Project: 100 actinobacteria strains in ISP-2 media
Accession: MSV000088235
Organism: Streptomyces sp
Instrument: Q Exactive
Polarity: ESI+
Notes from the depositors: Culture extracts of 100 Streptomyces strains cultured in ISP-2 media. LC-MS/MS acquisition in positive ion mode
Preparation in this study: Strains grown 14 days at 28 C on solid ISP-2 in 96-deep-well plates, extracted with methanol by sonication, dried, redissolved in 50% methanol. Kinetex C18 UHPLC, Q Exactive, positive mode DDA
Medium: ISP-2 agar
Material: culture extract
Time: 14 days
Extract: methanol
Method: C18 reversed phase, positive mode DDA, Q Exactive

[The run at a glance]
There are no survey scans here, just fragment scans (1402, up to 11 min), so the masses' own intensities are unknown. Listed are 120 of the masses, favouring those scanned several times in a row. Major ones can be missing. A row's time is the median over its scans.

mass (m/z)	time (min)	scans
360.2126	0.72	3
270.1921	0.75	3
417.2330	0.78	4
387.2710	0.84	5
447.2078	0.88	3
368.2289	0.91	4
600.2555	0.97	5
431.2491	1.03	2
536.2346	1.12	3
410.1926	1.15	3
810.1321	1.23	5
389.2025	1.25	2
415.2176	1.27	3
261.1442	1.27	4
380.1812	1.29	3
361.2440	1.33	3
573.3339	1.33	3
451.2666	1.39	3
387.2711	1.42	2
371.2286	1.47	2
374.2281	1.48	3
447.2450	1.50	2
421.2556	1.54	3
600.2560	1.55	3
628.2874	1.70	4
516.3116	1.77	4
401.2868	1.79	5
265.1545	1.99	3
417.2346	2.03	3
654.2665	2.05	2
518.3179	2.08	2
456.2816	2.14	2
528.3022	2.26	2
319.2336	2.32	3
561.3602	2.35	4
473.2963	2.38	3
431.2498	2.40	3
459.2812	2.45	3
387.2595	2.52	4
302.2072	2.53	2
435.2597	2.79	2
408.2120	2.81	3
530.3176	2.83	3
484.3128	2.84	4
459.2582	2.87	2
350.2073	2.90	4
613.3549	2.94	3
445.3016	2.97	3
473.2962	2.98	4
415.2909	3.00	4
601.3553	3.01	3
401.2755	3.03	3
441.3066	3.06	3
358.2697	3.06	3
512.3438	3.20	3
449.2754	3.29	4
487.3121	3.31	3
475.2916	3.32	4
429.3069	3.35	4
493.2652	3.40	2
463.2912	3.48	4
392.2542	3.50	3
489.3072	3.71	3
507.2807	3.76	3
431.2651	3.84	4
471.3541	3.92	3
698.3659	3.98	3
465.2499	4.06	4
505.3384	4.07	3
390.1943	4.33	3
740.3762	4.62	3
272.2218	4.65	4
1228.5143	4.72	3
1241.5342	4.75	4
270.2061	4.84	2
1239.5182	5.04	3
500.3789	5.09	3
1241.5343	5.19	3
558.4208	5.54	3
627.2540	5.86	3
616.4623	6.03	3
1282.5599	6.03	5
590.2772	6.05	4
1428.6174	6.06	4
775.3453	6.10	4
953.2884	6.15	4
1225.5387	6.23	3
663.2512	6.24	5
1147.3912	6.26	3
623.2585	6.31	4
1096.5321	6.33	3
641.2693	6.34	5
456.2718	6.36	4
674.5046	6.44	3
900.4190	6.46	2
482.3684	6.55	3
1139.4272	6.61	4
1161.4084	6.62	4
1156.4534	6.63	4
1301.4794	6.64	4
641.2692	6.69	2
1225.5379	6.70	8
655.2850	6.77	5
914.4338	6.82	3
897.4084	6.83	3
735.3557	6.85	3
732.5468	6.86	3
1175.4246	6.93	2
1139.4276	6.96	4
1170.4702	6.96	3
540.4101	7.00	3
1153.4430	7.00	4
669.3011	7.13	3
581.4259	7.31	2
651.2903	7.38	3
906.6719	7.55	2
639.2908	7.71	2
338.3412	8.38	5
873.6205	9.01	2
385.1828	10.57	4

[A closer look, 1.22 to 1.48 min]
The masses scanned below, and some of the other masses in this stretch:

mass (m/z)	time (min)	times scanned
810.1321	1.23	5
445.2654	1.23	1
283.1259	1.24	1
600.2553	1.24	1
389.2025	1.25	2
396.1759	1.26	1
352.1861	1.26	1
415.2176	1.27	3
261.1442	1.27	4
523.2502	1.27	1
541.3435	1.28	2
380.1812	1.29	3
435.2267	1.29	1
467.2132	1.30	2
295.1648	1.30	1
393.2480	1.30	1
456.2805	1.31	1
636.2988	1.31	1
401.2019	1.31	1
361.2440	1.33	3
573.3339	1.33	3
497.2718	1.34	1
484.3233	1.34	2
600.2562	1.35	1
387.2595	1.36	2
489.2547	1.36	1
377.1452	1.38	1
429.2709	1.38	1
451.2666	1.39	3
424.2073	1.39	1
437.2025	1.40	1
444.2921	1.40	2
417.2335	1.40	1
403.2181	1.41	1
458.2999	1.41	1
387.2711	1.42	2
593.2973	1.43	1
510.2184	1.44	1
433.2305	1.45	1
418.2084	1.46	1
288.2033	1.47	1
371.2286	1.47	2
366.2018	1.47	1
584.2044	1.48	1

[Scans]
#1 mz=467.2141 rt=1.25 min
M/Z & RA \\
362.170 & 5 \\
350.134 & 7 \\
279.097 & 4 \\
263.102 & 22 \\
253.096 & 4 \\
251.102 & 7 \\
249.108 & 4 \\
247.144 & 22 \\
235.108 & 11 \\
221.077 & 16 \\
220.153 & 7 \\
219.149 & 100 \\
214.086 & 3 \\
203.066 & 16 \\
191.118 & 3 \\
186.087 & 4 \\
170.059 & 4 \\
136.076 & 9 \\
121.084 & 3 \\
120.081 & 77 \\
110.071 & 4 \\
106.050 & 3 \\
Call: Likely formula C21H30N4O8 ([M+H]+, ion C21H31N4O8+). Likely class: Polypeptides.
Possible structures for C21H30N4O8 [M+H]+ (probability):
CC(C)C(N)C(=O)NC(Cc1ccccc1)C(=O)NC(CC(=O)O)C(=O)NC(CO)C(=O)O (in silico): 0.10
not listed: 0.90
Peaks:
362.170 = C18H24N3O5+
350.134 = C16H20N3O6+
263.102 = C13H15N2O4+
253.096 = C15H13N2O2+
251.102 = C12H15N2O4+
249.108 = C9H17N2O6+
247.144 = C14H19N2O2+
235.108 = C12H15N2O3+
221.077 = C7H13N2O6+
219.149 = C13H19N2O+
203.066 = C7H11N2O5+
136.076 = C8H10NO+
120.081 = C8H10N+

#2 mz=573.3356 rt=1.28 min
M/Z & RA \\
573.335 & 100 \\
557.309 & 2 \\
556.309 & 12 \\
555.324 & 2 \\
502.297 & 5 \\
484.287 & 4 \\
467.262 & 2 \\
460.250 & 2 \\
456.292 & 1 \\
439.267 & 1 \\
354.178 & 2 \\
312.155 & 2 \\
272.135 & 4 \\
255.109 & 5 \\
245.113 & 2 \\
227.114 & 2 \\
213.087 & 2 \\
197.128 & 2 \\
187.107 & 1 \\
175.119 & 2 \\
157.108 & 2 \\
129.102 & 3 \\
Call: Likely formula C24H44N8O8 ([M+H]+, ion C24H45N8O8+).
Peaks:
573.335 = precursor
556.309 = C24H42N7O8+ loss of NH3
555.324 = C24H43N8O7+ loss of H2O
502.297 = C21H40N7O7+ loss of C3H5NO
484.287 = C21H38N7O6+ loss of C3H7NO2
467.262 = C21H35N6O6+
460.250 = C18H34N7O7+
456.292 = C20H38N7O5+
439.267 = C20H35N6O5+
354.178 = C15H24N5O5+
245.113 = C10H17N2O5+
213.087 = C9H13N2O4+
197.128 = C10H17N2O2+
187.107 = C8H15N2O3+
175.119 = C6H15N4O2+
157.108 = C6H13N4O+
129.102 = C6H13N2O+

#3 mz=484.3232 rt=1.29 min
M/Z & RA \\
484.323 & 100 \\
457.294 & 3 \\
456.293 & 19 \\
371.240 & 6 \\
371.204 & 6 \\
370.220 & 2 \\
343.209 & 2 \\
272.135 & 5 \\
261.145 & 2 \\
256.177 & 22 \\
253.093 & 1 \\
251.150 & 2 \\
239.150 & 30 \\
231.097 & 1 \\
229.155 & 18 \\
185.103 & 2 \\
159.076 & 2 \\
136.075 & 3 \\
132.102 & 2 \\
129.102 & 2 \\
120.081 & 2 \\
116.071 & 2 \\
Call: Likely formula C22H41N7O5 ([M+H]+, ion C22H42N7O5+). Likely class: Polypeptides.
Peaks:
484.323 = precursor
456.293 = C20H38N7O5+ loss of C2H4
371.240 = C16H31N6O4+
371.204 = C15H27N6O5+
370.220 = C15H28N7O4+
343.209 = C14H27N6O4+
272.135 = C10H18N5O4+
256.177 = C11H22N5O2+
253.093 = C10H13N4O4+
251.150 = C12H19N4O2+
239.150 = C11H19N4O2+
231.097 = C9H15N2O5+
229.155 = C11H21N2O3+
185.103 = C7H13N4O2+
159.076 = C6H11N2O3+
136.075 = C8H10NO+
132.102 = C6H14NO2+
129.102 = C6H13N2O+
120.081 = C8H10N+
116.071 = C5H10NO2+

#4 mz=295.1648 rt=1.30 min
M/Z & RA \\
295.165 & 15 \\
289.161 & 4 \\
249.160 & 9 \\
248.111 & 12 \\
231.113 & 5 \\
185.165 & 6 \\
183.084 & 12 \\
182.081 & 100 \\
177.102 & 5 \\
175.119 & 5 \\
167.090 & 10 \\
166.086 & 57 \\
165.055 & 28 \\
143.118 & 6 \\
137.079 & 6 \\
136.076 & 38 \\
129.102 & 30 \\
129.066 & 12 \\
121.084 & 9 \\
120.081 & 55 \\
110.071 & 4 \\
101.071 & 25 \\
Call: Likely formula C15H22N2O4 ([M+H]+, ion C15H23N2O4+). Likely class: Carboxylic acids and derivatives.
Peaks:
295.165 = precursor
249.160 = C14H21N2O2+ loss of CH2O2
231.113 = C13H15N2O2+
182.081 = C9H12NO3+
177.102 = C10H13N2O+
166.086 = C9H12NO2+
165.055 = C9H9O3+
143.118 = C7H15N2O+
136.076 = C8H10NO+
129.102 = C6H13N2O+
129.066 = C5H9N2O2+
120.081 = C8H10N+
101.071 = C4H9N2O+

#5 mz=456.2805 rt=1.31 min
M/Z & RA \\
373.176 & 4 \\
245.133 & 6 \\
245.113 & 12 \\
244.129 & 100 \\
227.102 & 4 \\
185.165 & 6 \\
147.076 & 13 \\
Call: Likely formula C21H37N5O6 ([M+H]+, ion C21H38N5O6+).
Peaks:
245.113 = C10H17N2O5+
244.129 = C10H18N3O4+
227.102 = C10H15N2O4+
185.165 = C10H21N2O+
147.076 = C5H11N2O3+

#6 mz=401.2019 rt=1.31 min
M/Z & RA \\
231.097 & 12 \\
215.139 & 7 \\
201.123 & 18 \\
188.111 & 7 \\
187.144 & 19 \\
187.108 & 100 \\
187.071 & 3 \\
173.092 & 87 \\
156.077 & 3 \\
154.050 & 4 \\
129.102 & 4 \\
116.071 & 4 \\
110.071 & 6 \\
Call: Low-mass fragments fit 173.092 C7H13N2O3+, 110.071 C5H8N3+. No confident formula. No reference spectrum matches.

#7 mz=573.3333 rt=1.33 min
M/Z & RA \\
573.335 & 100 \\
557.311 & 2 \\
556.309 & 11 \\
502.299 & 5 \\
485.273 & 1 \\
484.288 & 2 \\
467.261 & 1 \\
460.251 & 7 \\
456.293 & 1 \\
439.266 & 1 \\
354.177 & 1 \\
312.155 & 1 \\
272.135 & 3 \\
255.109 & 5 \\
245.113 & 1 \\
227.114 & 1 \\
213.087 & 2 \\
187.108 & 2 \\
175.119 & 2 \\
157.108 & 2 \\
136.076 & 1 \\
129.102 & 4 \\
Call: Likely formula C24H44N8O8 ([M+H]+, ion C24H45N8O8+).
Peaks:
573.335 = precursor
556.309 = C24H42N7O8+ loss of NH3
502.299 = C21H40N7O7+ loss of C3H5NO
485.273 = C21H37N6O7+ loss of C3H8N2O
484.288 = C21H38N7O6+ loss of C3H7NO2
467.261 = C21H35N6O6+
460.251 = C18H34N7O7+
456.293 = C20H38N7O5+
439.266 = C20H35N6O5+
354.177 = C15H24N5O5+
245.113 = C10H17N2O5+
213.087 = C9H13N2O4+
187.108 = C8H15N2O3+
175.119 = C6H15N4O2+
157.108 = C6H13N4O+
136.076 = C8H10NO+
129.102 = C6H13N2O+

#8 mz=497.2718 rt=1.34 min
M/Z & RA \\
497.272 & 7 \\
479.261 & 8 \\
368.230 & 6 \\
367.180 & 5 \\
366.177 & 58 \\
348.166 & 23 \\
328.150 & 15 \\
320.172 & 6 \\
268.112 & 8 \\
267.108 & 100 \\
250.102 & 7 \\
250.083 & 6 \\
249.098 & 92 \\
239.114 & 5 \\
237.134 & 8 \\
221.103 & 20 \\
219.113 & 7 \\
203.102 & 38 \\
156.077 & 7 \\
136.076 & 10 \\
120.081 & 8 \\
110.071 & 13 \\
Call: Likely formula C22H36N6O7 ([M+H]+, ion C22H37N6O7+).
Possible structures for C22H36N6O7 [M+H]+ (probability):
CC(C)CC(NC(=O)C(NC(=O)C(Cc1cnc[nH]1)NC(=O)C(N)CCC(=O)O)C(C)C)C(=O)O (in silico): 0.04
CCC(C)C(NC(=O)C(N)C(C)C)C(=O)NC(Cc1cnc[nH]1)C(=O)NC(CCC(=O)O)C(=O)O: 0.03
CC(C)CC(NC(=O)C(NC(=O)C(Cc1cnc[nH]1)NC(=O)CCC(N)C(=O)O)C(C)C)C(=O)O (in silico): 0.03
not listed: 0.90
Peaks:
497.272 = precursor
479.261 = C22H35N6O6+ loss of H2O
368.230 = C17H30N5O4+
366.177 = C16H24N5O5+
348.166 = C16H22N5O4+
328.150 = C14H22N3O6+
267.108 = C11H15N4O4+
250.083 = C11H12N3O4+
219.113 = C12H15N2O2+
203.102 = C8H15N2O4+
156.077 = C6H10N3O2+
136.076 = C8H10NO+
120.081 = C8H10N+
110.071 = C5H8N3+

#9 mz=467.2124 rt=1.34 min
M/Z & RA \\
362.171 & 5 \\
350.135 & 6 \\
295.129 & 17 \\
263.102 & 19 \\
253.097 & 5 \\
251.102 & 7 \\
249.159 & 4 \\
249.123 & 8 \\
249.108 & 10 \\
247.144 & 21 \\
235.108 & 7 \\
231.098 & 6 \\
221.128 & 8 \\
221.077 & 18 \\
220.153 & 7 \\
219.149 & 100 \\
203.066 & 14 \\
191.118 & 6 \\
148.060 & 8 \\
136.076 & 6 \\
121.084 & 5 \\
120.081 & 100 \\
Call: Likely formula C21H30N4O8 ([M+H]+, ion C21H31N4O8+). Likely class: Polypeptides.
Possible structures for C21H30N4O8 [M+H]+ (probability):
CC(C)C(N)C(=O)NC(Cc1ccccc1)C(=O)NC(CC(=O)O)C(=O)NC(CO)C(=O)O (in silico): 0.10
not listed: 0.90
Peaks:
362.171 = C18H24N3O5+
350.135 = C16H20N3O6+
295.129 = C14H19N2O5+
263.102 = C13H15N2O4+
253.097 = C15H13N2O2+
251.102 = C12H15N2O4+
249.159 = C14H21N2O2+
249.123 = C13H17N2O3+
249.108 = C9H17N2O6+
247.144 = C14H19N2O2+
235.108 = C12H15N2O3+
231.098 = C9H15N2O5+
221.128 = C12H17N2O2+
221.077 = C7H13N2O6+
219.149 = C13H19N2O+
203.066 = C7H11N2O5+
191.118 = C11H15N2O+
148.060 = C5H10NO4+
136.076 = C8H10NO+
120.081 = C8H10N+

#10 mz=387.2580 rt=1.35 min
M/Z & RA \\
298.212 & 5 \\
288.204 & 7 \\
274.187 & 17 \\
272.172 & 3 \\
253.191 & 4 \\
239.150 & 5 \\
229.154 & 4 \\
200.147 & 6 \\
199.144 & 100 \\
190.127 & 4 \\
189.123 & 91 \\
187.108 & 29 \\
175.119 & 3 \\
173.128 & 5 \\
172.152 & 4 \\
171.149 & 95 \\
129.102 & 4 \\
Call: Likely formula C18H34N4O5 ([M+H]+, ion C18H35N4O5+). Likely class: Polypeptides.
Peaks:
298.212 = C15H28N3O3+ loss of C3H7NO2
253.191 = C14H25N2O2+
239.150 = C11H19N4O2+
199.144 = C10H19N2O2+
189.123 = C8H17N2O3+
187.108 = C8H15N2O3+
173.128 = C8H17N2O2+
171.149 = C9H19N2O+
129.102 = C6H13N2O+

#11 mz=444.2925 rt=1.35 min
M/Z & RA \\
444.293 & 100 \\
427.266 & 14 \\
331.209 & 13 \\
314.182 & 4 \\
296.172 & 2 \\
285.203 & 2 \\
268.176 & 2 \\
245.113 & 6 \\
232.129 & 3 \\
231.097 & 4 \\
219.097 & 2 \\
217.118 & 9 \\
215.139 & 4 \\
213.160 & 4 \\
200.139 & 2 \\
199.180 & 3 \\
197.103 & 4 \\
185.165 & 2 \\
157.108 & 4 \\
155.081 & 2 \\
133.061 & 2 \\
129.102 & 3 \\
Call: Likely formula C19H37N7O5 ([M+H]+, ion C19H38N7O5+).
Peaks:
444.293 = precursor
427.266 = C19H35N6O5+ loss of NH3
331.209 = C13H27N6O4+
314.182 = C13H24N5O4+
296.172 = C13H22N5O3+
285.203 = C12H25N6O2+
268.176 = C12H22N5O2+
245.113 = C10H17N2O5+
231.097 = C9H15N2O5+
219.097 = C8H15N2O5+
217.118 = C9H17N2O4+
215.139 = C10H19N2O3+
213.160 = C11H21N2O2+
200.139 = C9H18N3O2+
199.180 = C11H23N2O+
197.103 = C8H13N4O2+
185.165 = C10H21N2O+
157.108 = C6H13N4O+
155.081 = C7H11N2O2+
133.061 = C4H9N2O3+
129.102 = C6H13N2O+

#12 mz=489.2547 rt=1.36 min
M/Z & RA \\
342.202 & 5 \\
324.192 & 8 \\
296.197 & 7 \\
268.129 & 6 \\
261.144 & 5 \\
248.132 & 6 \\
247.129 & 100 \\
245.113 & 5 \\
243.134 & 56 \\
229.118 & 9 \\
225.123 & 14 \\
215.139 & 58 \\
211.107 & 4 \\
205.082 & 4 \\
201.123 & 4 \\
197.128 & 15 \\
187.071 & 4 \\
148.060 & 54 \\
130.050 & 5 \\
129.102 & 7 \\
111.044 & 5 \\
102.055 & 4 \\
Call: Likely formula C21H36N4O9 ([M+H]+, ion C21H37N4O9+).
Peaks:
342.202 = C16H28N3O5+
324.192 = C16H26N3O4+
296.197 = C15H26N3O3+
268.129 = C12H18N3O4+
261.144 = C11H21N2O5+
247.129 = C10H19N2O5+
245.113 = C10H17N2O5+
243.134 = C11H19N2O4+
229.118 = C10H17N2O4+
225.123 = C11H17N2O3+
215.139 = C10H19N2O3+
197.128 = C10H17N2O2+
148.060 = C5H10NO4+
130.050 = C5H8NO3+
129.102 = C6H13N2O+
111.044 = C6H7O2+

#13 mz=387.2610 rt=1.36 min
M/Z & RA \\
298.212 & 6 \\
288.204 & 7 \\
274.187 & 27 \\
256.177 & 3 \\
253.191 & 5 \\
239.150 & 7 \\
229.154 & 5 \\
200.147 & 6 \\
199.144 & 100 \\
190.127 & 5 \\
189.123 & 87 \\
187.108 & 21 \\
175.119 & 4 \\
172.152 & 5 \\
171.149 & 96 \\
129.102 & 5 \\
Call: Likely formula C18H34N4O5 ([M+H]+, ion C18H35N4O5+). Likely class: Polypeptides.
Peaks:
298.212 = C15H28N3O3+ loss of C3H7NO2
253.191 = C14H25N2O2+
239.150 = C11H19N4O2+
229.154 = C11H21N2O3+
199.144 = C10H19N2O2+
189.123 = C8H17N2O3+
187.108 = C8H15N2O3+
171.149 = C9H19N2O+
129.102 = C6H13N2O+

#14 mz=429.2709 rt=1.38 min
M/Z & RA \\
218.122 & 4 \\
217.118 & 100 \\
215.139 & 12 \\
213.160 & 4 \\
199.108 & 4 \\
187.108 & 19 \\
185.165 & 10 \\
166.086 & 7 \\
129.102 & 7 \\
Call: Likely formula C20H36N4O6 ([M+H]+, ion C20H37N4O6+). Likely class: Polypeptides.
Peaks:
217.118 = C9H17N2O4+
215.139 = C10H19N2O3+
199.108 = C9H15N2O3+
187.108 = C8H15N2O3+
185.165 = C10H21N2O+
166.086 = C9H12NO2+
129.102 = C6H13N2O+

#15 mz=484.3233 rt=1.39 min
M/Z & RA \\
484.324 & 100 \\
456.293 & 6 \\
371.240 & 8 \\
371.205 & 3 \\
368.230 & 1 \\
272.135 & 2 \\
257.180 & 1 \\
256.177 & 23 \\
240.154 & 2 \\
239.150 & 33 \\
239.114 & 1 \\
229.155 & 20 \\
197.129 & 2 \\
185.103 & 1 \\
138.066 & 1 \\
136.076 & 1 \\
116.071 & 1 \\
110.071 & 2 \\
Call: Likely formula C22H41N7O5 ([M+H]+, ion C22H42N7O5+). Likely class: Polypeptides.
Peaks:
484.324 = precursor
456.293 = C20H38N7O5+ loss of C2H4
371.240 = C16H31N6O4+
371.205 = C15H27N6O5+
272.135 = C10H18N5O4+
256.177 = C11H22N5O2+
239.150 = C11H19N4O2+
229.155 = C11H21N2O3+
197.129 = C10H17N2O2+
116.071 = C5H10NO2+
110.071 = C5H8N3+

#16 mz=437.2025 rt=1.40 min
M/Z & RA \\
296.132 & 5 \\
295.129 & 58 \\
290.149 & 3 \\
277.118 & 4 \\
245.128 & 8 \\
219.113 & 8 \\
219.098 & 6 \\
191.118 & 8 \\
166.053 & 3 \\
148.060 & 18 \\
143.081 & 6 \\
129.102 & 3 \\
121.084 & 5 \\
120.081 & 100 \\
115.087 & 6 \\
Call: Likely formula C20H28N4O7 ([M+H]+, ion C20H29N4O7+). Likely class: Polypeptides.
Possible structures for C20H28N4O7 [M+H]+ (probability):
CC(N)C(=O)NC(C)C(=O)NC(Cc1ccccc1)C(=O)NC(CCC(=O)O)C(=O)O (in silico): 0.23
not listed: 0.77
Peaks:
295.129 = C14H19N2O5+
277.118 = C14H17N2O4+
245.128 = C14H17N2O2+
219.113 = C12H15N2O2+
219.098 = C8H15N2O5+
191.118 = C11H15N2O+
148.060 = C5H10NO4+
143.081 = C6H11N2O2+
120.081 = C8H10N+
115.087 = C5H11N2O+

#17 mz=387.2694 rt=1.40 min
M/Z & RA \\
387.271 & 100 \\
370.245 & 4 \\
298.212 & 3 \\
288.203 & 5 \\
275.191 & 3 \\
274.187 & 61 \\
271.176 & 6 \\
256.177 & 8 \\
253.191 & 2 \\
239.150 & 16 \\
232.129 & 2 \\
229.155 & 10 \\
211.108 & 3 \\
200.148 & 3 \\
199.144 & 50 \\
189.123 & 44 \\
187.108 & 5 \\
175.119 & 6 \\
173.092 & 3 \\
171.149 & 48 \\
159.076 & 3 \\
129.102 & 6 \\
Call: No confident formula. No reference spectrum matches.

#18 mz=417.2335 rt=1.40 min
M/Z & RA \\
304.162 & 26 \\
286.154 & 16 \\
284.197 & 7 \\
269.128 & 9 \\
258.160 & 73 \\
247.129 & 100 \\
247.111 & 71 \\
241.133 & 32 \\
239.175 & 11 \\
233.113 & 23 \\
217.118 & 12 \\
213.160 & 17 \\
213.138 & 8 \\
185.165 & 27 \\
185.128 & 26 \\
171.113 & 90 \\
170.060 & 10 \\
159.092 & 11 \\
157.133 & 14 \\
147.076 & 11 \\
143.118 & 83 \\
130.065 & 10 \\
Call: Likely formula C18H32N4O7 ([M+H]+, ion C18H33N4O7+).
Peaks:
286.154 = C16H20N3O2+
284.197 = C14H26N3O3+
269.128 = C16H17N2O2+
258.160 = C15H20N3O+
247.129 = C10H19N2O5+
241.133 = C15H17N2O+
239.175 = C13H23N2O2+
233.113 = C9H17N2O5+
217.118 = C9H17N2O4+
213.160 = C11H21N2O2+
213.138 = C14H17N2+
185.165 = C10H21N2O+
185.128 = C9H17N2O2+
171.113 = C8H15N2O2+
170.060 = C11H8NO+
159.092 = C10H11N2+
157.133 = C8H17N2O+
147.076 = C5H11N2O3+
143.118 = C7H15N2O+
130.065 = C9H8N+

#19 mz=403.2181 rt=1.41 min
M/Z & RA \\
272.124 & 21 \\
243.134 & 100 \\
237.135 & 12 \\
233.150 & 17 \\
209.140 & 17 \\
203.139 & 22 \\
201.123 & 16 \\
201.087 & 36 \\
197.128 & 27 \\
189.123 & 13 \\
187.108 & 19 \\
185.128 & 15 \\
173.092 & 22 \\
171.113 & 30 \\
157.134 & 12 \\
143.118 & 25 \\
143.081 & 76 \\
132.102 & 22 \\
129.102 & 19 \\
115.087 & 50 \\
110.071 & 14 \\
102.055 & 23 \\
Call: Likely formula C17H30N4O7 ([M+H]+, ion C17H31N4O7+). Likely class: Polypeptides.
Peaks:
272.124 = C11H18N3O5+
243.134 = C11H19N2O4+
233.150 = C10H21N2O4+
209.140 = C10H17N4O+
203.139 = C9H19N2O3+
201.123 = C9H17N2O3+
201.087 = C8H13N2O4+
197.128 = C10H17N2O2+
189.123 = C8H17N2O3+
187.108 = C8H15N2O3+
185.128 = C9H17N2O2+
173.092 = C7H13N2O3+
171.113 = C8H15N2O2+
157.134 = C8H17N2O+
143.118 = C7H15N2O+
143.081 = C6H11N2O2+
132.102 = C6H14NO2+
129.102 = C6H13N2O+
115.087 = C5H11N2O+
110.071 = C5H8N3+
102.055 = C4H8NO2+

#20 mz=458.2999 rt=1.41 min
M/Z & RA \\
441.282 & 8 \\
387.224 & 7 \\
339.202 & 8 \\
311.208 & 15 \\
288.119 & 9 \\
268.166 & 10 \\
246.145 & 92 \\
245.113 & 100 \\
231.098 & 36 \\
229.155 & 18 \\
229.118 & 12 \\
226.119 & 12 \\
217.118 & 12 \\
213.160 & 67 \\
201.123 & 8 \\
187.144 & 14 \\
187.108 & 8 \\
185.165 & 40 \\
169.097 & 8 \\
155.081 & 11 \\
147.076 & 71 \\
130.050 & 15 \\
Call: Low-mass fragments fit 147.076 C5H11N2O3+, 130.050 C5H8NO3+. No confident formula. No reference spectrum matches.

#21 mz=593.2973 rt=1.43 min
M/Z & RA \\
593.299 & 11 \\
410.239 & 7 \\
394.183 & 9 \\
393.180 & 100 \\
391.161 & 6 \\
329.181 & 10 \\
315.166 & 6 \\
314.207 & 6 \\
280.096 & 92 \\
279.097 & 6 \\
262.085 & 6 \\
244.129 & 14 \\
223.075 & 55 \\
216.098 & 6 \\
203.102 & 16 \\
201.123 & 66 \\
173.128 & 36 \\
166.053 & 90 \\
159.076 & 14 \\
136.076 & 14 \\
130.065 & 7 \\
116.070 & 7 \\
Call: Low-mass fragments fit 159.076 C6H11N2O3+, 130.065 C9H8N+, 116.070 C5H10NO2+. Tentative formulas, best first: C32H41N4O7+, score 0.15. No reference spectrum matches.

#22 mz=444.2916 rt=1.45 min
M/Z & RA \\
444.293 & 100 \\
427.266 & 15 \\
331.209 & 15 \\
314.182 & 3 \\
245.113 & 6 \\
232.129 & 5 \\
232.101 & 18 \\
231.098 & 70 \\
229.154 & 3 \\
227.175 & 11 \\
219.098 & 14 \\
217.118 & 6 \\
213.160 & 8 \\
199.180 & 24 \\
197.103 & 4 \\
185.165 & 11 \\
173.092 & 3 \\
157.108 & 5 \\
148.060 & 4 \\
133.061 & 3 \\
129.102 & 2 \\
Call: Likely formula C19H37N7O5 ([M+H]+, ion C19H38N7O5+).
Peaks:
444.293 = precursor
427.266 = C19H35N6O5+ loss of NH3
331.209 = C13H27N6O4+
314.182 = C13H24N5O4+
245.113 = C10H17N2O5+
232.129 = C9H18N3O4+
231.098 = C9H15N2O5+
229.154 = C11H21N2O3+
227.175 = C12H23N2O2+
219.098 = C8H15N2O5+
217.118 = C9H17N2O4+
213.160 = C11H21N2O2+
199.180 = C11H23N2O+
197.103 = C8H13N4O2+
185.165 = C10H21N2O+
173.092 = C7H13N2O3+
157.108 = C6H13N4O+
148.060 = C5H10NO4+
133.061 = C4H9N2O3+

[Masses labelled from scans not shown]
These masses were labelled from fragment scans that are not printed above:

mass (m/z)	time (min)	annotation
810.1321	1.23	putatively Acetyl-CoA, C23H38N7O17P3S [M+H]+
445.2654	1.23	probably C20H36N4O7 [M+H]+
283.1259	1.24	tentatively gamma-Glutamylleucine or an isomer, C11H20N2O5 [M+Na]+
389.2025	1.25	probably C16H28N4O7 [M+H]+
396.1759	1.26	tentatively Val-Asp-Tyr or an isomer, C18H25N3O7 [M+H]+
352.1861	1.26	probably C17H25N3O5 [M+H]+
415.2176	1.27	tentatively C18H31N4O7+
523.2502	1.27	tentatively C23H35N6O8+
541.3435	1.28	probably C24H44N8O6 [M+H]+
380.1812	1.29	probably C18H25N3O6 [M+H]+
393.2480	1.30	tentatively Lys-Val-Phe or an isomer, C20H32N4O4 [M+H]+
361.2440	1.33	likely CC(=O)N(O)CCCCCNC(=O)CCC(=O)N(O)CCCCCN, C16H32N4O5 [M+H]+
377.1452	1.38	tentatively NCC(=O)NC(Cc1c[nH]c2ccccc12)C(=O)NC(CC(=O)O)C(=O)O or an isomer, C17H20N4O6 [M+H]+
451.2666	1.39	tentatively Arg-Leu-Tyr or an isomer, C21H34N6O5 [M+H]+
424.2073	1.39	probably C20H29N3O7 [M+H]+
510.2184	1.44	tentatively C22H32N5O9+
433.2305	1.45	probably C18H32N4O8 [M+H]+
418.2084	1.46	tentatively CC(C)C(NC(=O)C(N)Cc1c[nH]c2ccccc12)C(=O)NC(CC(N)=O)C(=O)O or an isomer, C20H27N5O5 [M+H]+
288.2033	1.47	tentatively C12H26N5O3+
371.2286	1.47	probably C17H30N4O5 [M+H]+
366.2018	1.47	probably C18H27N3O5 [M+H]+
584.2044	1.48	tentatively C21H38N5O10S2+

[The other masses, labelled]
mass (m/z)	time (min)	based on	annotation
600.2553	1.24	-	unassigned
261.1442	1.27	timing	probably [M+H]+ of the molecule that gives 283.1259 (tentatively gamma-Glutamylleucine or an isomer)
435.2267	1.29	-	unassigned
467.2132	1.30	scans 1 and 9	probably C21H30N4O8 [M+H]+
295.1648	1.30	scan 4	probably C15H22N2O4 [M+H]+
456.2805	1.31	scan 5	probably C21H37N5O6 [M+H]+
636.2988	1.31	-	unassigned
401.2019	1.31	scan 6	unassigned
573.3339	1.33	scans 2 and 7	probably C24H44N8O8 [M+H]+
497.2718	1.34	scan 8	probably C22H36N6O7 [M+H]+
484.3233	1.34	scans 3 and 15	probably C22H41N7O5 [M+H]+
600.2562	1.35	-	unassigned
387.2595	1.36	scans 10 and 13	probably C18H34N4O5 [M+H]+
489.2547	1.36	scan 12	probably C21H36N4O9 [M+H]+
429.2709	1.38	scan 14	probably C20H36N4O6 [M+H]+
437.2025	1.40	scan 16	probably C20H28N4O7 [M+H]+
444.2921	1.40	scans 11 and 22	probably C19H37N7O5 [M+H]+
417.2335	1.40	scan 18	probably C18H32N4O7 [M+H]+
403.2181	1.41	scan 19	probably C17H30N4O7 [M+H]+
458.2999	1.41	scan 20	unassigned
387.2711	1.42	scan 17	unassigned
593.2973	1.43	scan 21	unassigned

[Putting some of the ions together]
- At 1.24 min, 2 masses probably come from one molecule, tentatively gamma-Glutamylleucine or an isomer (C11H20N2O5): 283.1259 [M+Na]+ and 261.1442 [M+H]+.